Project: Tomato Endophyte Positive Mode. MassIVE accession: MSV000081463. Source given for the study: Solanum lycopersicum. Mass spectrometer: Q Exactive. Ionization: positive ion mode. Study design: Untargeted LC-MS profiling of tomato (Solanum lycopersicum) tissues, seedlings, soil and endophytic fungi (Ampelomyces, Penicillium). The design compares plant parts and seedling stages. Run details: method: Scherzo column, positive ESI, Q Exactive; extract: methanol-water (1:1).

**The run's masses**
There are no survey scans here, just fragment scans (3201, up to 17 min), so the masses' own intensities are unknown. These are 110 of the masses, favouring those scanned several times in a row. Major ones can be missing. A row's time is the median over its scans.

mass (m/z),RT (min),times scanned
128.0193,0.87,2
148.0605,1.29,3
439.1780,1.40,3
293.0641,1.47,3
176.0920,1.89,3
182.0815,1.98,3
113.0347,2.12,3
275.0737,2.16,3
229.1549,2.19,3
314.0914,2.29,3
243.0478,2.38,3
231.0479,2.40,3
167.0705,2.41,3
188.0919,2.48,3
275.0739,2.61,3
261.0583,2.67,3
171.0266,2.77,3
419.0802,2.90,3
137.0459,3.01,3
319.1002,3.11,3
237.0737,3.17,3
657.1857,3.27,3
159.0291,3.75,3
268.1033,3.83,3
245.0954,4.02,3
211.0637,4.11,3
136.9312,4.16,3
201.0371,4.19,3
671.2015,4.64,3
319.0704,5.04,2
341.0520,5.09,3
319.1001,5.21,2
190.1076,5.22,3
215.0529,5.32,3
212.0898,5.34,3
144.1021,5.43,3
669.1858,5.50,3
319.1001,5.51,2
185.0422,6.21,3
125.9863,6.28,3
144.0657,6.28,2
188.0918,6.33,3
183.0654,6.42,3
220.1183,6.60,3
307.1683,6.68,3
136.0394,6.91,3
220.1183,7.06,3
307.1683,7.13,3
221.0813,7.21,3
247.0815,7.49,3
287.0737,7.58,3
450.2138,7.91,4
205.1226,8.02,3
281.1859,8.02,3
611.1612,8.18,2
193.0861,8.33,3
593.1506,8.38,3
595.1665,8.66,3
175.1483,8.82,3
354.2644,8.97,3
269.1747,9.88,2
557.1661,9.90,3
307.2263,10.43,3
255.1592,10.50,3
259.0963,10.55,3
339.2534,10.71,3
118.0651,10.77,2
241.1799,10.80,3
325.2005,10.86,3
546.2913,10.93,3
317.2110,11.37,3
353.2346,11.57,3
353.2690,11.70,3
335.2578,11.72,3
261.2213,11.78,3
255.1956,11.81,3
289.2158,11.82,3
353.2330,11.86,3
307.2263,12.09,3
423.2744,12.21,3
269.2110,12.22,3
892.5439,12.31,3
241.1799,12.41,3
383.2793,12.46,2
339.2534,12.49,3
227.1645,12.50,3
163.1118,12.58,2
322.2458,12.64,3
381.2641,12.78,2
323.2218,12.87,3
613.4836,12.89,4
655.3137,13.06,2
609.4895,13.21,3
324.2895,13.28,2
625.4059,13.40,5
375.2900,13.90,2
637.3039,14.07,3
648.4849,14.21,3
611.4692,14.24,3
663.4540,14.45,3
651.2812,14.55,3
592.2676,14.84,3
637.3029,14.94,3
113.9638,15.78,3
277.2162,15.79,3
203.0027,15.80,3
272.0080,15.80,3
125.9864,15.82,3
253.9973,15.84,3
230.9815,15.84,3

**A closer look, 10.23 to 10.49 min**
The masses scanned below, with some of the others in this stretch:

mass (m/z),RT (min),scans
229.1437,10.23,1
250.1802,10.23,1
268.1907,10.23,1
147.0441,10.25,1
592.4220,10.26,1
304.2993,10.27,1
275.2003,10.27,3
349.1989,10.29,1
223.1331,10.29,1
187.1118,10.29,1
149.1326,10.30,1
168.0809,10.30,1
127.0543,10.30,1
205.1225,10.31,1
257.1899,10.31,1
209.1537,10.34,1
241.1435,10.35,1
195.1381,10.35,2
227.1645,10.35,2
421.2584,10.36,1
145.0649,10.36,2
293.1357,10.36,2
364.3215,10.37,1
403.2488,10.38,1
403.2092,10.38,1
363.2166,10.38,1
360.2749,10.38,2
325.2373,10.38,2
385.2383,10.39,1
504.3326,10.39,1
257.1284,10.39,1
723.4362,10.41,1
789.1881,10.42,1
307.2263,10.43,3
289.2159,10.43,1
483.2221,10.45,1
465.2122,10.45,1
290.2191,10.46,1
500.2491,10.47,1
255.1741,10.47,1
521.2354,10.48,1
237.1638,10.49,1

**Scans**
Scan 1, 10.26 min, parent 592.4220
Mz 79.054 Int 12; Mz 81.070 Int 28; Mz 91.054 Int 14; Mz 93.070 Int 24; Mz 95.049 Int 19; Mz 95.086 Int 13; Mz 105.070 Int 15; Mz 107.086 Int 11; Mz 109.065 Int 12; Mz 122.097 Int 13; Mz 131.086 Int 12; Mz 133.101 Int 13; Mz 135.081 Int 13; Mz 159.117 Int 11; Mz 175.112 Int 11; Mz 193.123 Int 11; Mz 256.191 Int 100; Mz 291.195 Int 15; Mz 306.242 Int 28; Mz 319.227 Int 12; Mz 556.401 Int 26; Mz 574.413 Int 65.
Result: Tentative composition C34H58NO7+. Estimated probability 0.89.

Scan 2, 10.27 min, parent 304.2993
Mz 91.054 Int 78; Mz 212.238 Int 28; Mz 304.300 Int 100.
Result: Composition C21H38N+; not identified further. Estimated probability 1.00. Likely class: Benzene and substituted derivatives.

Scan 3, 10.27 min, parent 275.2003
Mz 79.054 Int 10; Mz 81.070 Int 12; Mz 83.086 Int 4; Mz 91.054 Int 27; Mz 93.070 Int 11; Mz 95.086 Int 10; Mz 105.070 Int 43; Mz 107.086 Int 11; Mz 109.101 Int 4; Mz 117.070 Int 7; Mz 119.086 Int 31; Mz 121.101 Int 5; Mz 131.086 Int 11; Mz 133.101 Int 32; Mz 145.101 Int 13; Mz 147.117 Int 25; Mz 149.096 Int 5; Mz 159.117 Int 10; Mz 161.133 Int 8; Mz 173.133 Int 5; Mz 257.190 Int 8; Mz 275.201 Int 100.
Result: Assigned product ions: 133.101 C10H13+, 119.086 C9H11+, 105.070 C8H9+, 91.054 C7H7+. Composition C18H27O2+; not identified further. Estimated probability 1.00. Likely class: Fatty Acyls.

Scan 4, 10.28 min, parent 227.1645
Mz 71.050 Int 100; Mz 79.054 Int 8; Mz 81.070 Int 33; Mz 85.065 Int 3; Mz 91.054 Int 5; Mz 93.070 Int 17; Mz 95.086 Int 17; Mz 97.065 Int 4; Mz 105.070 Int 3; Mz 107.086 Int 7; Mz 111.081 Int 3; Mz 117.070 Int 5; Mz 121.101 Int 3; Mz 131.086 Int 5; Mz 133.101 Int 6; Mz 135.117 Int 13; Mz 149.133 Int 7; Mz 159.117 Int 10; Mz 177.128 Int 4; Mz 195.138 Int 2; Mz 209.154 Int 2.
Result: Composition C13H23O3+; not identified further. Estimated probability 1.00. Likely class: Fatty Acyls.

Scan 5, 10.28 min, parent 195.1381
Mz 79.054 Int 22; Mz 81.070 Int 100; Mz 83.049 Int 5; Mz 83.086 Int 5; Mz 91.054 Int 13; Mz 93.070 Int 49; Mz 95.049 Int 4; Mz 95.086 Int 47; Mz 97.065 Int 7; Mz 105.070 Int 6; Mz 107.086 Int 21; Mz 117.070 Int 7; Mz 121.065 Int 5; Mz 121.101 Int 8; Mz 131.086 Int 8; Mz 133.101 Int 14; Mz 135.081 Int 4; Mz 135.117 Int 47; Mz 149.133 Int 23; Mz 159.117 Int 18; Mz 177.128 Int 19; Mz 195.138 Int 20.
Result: Composition C12H19O2+; not identified further. Estimated probability 1.00.

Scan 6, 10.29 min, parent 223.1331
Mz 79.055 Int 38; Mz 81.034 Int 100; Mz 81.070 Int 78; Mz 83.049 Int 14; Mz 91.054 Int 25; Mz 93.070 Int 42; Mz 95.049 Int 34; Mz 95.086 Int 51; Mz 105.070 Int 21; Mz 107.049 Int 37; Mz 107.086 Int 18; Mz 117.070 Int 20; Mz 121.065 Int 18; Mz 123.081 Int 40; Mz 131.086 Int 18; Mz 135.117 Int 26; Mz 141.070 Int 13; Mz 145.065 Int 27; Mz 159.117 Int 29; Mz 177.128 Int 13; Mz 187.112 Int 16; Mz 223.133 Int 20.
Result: Composition C13H19O3+; not identified further. Estimated probability 1.00.

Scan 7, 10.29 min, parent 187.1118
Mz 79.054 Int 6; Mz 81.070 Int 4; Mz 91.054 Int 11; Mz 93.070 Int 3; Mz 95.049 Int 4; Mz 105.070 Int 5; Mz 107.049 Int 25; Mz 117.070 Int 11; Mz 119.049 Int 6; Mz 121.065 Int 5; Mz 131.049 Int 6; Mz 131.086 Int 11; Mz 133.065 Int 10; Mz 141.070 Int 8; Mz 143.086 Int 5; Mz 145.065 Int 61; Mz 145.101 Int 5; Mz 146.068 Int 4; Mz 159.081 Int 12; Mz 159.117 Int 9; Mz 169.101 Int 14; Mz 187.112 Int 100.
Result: Composition C13H15O+; not identified further. Estimated probability 0.99.

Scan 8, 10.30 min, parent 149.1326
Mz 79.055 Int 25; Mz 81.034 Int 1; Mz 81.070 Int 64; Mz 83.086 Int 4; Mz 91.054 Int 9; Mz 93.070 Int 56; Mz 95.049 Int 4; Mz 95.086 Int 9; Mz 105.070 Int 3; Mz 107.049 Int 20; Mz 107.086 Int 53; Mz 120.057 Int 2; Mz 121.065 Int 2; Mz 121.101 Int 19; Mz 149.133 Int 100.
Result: Composition C11H17+; not identified further. Estimated probability 1.00.

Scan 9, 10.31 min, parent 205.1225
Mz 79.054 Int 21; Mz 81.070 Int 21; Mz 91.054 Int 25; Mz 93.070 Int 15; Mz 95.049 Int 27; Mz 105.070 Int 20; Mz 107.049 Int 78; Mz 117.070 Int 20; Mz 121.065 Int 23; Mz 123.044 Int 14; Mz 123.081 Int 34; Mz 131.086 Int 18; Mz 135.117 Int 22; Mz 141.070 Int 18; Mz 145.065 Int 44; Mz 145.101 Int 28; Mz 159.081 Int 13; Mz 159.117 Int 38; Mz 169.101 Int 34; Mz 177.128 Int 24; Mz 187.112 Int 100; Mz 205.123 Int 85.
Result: Peaks explained: 187.112 C13H15O+, 145.065 C10H9O+, 107.049 C7H7O+. Composition C13H17O2+; not identified further. Estimated probability 0.99.

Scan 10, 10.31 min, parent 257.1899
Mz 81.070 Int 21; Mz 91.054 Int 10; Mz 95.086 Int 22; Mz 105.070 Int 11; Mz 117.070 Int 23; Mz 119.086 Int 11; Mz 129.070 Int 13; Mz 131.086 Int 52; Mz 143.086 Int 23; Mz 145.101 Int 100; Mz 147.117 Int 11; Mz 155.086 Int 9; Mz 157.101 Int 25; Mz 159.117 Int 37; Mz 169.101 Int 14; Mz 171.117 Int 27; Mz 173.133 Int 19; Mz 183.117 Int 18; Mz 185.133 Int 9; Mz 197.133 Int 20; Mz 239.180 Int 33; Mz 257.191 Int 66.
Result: Composition C18H25O+; not identified further. Estimated probability 1.00.

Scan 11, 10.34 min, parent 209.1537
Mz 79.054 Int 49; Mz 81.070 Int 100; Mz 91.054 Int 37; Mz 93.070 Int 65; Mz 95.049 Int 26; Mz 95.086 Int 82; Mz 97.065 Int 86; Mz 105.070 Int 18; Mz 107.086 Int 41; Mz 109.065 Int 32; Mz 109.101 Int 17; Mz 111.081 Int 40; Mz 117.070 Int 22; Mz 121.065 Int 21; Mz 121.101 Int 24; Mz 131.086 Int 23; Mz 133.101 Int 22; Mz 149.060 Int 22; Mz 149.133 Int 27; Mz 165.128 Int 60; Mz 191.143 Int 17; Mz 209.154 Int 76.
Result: Peaks explained: 165.128 C11H17O+, 97.065 C6H9O+, 95.086 C7H11+, 93.070 C7H9+, 81.070 C6H9+, 79.054 C6H7+. Composition C13H21O2+; not identified further. Estimated probability 1.00.

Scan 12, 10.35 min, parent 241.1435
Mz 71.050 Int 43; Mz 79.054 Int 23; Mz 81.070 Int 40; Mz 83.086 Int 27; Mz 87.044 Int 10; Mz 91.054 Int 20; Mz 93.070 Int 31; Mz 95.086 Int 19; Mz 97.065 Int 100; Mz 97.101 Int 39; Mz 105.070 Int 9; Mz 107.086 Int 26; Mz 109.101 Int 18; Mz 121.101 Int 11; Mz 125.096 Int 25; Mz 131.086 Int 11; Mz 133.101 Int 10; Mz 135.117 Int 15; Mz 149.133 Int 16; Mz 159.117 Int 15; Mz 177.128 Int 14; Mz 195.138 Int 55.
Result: Precursor loses CH2O2 to 195.138, CH2O2 + H2O to 177.128, C5H8O4 to 109.101, C6H10O4 to 95.086. Fragment formulas: 195.138 C12H19O2+, 97.101 C7H13+, 97.065 C6H9O+, 93.070 C7H9+, 81.070 C6H9+, 71.050 C4H7O+. Tentatively the lipid FA 13:3;O2 (C13H20O4, [M+H]+). Estimated probability 0.50.

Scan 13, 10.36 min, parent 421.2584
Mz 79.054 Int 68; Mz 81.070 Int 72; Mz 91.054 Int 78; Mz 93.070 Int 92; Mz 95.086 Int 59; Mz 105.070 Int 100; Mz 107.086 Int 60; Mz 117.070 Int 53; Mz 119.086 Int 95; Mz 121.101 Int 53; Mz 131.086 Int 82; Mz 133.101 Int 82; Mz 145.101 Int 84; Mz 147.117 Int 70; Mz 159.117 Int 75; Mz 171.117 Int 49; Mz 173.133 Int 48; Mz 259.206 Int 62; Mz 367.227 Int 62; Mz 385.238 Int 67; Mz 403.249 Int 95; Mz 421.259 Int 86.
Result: Assigned ions: 403.249 C24H35O5+, 145.101 C11H13+, 133.101 C10H13+, 119.086 C9H11+, 105.070 C8H9+, 93.070 C7H9+. Level 3: related to the [M+H]+ ion of Bufalin, CC12CCC(O)CC1CCC1C2CCC2(C)C(c3ccc(=O)oc3)CCC12O, with +H2O2 (+34.0055 Da). So [M+H]+ of C24H36O6. Likely change: two hydroxyls across a double bond. The formula is firmer than the structure.

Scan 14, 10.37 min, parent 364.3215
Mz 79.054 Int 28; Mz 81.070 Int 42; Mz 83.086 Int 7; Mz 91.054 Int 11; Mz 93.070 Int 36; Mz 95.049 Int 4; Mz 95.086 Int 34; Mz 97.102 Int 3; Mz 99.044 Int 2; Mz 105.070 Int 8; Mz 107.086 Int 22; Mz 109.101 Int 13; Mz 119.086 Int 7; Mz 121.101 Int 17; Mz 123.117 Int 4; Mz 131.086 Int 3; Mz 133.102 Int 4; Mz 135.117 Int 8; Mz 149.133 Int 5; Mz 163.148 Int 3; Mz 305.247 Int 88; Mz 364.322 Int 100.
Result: Ion C23H42NO2+, likely [M]+ of C23H42NO2; structure open. Estimated probability 0.88.

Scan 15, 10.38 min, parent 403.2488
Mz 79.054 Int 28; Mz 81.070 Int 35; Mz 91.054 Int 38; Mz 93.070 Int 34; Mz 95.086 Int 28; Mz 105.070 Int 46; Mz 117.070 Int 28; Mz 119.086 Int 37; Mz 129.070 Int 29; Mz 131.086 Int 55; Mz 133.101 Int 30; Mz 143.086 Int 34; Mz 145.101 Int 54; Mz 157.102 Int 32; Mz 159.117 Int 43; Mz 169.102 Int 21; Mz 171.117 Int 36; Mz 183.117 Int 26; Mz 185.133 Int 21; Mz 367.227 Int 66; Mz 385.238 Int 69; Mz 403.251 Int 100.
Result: Appears at about the same time as scan 13, and together they fit one molecule, C24H36O6, as [M+H]+ there and [M+H-H2O]+ here. The ion is then C24H35O5+.

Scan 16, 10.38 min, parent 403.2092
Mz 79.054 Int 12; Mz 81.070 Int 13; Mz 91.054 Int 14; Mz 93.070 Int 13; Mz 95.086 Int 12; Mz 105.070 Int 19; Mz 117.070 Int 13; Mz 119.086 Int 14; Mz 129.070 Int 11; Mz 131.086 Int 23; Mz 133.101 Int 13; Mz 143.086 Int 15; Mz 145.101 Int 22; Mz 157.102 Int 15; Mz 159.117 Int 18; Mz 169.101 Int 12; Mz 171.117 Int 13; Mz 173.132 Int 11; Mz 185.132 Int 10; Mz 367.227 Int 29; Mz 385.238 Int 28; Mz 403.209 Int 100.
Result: Tentative composition C21H32NaO6+. Another ion of the same compound would help confirm this. Estimated probability 0.59.

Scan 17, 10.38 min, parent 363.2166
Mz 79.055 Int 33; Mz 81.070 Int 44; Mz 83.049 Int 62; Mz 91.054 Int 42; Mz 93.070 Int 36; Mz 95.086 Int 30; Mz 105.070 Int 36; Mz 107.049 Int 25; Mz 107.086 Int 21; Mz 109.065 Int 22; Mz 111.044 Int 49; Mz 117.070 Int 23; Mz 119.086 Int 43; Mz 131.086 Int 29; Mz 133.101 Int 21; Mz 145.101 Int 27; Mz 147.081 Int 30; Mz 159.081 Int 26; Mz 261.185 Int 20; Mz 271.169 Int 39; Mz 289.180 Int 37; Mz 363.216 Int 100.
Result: Fragments: 271.169 C18H23O2+, 119.086 C9H11+, 111.044 C6H7O2+, 91.054 C7H7+, 83.049 C5H7O+, 81.070 C6H9+. Tentative composition C21H31O5+. Estimated probability 0.80.

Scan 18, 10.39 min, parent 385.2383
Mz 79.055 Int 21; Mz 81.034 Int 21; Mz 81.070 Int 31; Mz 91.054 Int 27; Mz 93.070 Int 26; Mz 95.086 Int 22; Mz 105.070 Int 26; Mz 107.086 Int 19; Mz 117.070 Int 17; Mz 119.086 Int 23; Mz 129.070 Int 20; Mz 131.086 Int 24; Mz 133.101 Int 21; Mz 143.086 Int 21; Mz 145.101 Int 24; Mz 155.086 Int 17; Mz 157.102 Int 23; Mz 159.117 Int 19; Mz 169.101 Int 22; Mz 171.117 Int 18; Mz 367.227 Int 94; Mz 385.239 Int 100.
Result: Comes out with scan 13, and together they fit one molecule, C24H36O6, as [M+H]+ there and [M+H-2H2O]+ here. That would make the ion C24H33O4+.

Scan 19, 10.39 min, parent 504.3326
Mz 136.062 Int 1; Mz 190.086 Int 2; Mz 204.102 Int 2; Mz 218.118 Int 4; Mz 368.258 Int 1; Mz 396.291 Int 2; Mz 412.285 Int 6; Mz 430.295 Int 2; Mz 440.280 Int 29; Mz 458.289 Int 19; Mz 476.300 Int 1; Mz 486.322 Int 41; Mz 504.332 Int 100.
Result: Peaks explained: 486.322 C29H44NO5+, 458.289 C27H40NO5+, 440.280 C27H38NO4+. Composition C29H46NO6+; not identified further. Estimated probability 0.97.

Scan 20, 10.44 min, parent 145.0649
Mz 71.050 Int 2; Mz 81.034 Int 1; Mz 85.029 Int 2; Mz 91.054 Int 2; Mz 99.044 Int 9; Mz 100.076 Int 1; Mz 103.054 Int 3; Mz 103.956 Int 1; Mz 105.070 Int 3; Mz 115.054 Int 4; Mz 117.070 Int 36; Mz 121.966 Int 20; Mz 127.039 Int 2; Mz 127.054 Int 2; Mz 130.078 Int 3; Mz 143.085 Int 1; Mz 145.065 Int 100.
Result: Assigned product ions: 117.070 C9H9+, 115.054 C9H7+. Composition C10H9O+; not identified further. Estimated probability 1.00.

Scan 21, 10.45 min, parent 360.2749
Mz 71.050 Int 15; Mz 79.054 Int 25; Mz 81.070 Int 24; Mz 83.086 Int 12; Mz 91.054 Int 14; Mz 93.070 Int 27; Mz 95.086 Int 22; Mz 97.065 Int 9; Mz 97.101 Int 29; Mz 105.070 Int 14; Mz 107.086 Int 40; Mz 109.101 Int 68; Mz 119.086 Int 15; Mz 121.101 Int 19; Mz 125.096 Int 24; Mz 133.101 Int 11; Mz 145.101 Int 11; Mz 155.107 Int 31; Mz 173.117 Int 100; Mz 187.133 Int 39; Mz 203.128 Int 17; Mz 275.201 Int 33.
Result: Fragment formulas: 173.117 C9H17O3+, 109.101 C8H13+. Ion C19H38NO5+, likely [M+NH4]+ of C19H34O5; structure open. Estimated probability 0.98. Likely class: Fatty Acyls.

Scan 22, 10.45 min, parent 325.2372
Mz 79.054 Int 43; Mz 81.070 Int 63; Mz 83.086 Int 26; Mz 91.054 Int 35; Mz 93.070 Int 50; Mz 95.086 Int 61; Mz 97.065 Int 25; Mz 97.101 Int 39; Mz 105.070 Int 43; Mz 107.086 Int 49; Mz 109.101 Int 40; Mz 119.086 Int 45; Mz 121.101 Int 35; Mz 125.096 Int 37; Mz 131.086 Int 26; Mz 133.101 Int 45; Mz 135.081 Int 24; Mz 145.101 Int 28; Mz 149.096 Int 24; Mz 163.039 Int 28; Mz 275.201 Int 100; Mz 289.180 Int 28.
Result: Elutes with scan 21, and the two masses fit one molecule, C19H34O5, as [M+NH4]+ there and [M+H-H2O]+ here. The ion is then C19H33O4+.

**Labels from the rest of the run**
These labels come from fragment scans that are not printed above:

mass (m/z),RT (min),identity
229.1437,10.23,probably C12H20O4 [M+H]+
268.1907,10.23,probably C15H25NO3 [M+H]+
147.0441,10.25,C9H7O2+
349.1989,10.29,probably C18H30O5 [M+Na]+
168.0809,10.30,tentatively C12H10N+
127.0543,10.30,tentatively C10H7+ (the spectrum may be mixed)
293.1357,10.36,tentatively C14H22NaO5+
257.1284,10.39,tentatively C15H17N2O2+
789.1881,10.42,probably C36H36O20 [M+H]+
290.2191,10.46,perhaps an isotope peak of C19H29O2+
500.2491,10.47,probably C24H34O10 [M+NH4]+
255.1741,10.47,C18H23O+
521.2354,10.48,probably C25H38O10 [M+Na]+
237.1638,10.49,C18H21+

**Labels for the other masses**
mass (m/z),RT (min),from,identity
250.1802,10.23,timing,probably [M+H-H2O]+ of the molecule that gives 268.1907 (C15H25NO3)
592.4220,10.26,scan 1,tentatively C34H58NO7+
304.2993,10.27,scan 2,C21H38N+
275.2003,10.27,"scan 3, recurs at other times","C18H27O2+ (perhaps background, or a peak's tail)"
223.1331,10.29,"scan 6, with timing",probably [M+H-H2O]+ of the molecule that gives 241.1435 (tentatively FA 13:3;O2)
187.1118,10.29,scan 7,C13H15O+
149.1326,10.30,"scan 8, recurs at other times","C11H17+ (perhaps background, or a peak's tail)"
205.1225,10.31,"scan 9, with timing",probably [M+H-2H2O]+ of the molecule that gives 241.1435 (tentatively FA 13:3;O2)
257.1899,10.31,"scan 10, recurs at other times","C18H25O+ (perhaps background, or a peak's tail)"
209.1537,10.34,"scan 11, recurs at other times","C13H21O2+ (perhaps background, or a peak's tail)"
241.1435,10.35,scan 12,"tentatively FA 13:3;O2, C13H20O4 [M+H]+"
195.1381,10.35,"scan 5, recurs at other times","C12H19O2+ (perhaps background, or a peak's tail)"
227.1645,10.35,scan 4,C13H23O3+
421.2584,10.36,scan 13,probably C24H36O6 [M+H]+
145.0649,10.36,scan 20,C10H9O+
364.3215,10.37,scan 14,probably C23H42NO2 [M]+
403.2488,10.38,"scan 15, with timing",probably [M+H-H2O]+ of the molecule that gives 421.2584 (C24H36O6)
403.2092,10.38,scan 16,tentatively C21H32NaO6+
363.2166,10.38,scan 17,tentatively C21H31O5+
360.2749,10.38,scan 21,probably C19H34O5 [M+NH4]+
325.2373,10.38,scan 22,probably C19H32O4 [M+H]+
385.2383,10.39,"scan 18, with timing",probably [M+H-2H2O]+ of the molecule that gives 421.2584 (C24H36O6)
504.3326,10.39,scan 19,C29H46NO6+
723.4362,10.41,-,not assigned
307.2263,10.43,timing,probably [M+H-H2O]+ of the molecule that gives 325.2373 (C19H32O4)
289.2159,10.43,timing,probably [M+H-2H2O]+ of the molecule that gives 325.2373 (C19H32O4)
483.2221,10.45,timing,probably [M+H]+ of the molecule that gives 500.2491 (C24H34O10)
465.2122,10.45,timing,probably [M+H-H2O]+ of the molecule that gives 500.2491 (C24H34O10)

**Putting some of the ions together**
- At 10.23 min, 2 masses probably come from one molecule, C15H25NO3: 268.1907 [M+H]+ and 250.1802 [M+H-H2O]+.
- At 10.35 min, 3 masses probably come from one molecule, tentatively FA 13:3;O2 (C13H20O4): 241.1435 [M+H]+, 223.1331 [M+H-H2O]+ and 205.1225 [M+H-2H2O]+.
- At 10.36 min, 3 masses probably come from one molecule, C24H36O6: 421.2584 [M+H]+, 403.2488 [M+H-H2O]+ and 385.2383 [M+H-2H2O]+.
- At 10.38 min, 3 masses probably come from one molecule, C19H32O4: 325.2373 [M+H]+, 307.2263 [M+H-H2O]+ and 289.2159 [M+H-2H2O]+.
- At 10.47 min, 3 masses probably come from one molecule, C24H34O10: 500.2491 [M+NH4]+, 483.2221 [M+H]+ and 465.2122 [M+H-H2O]+.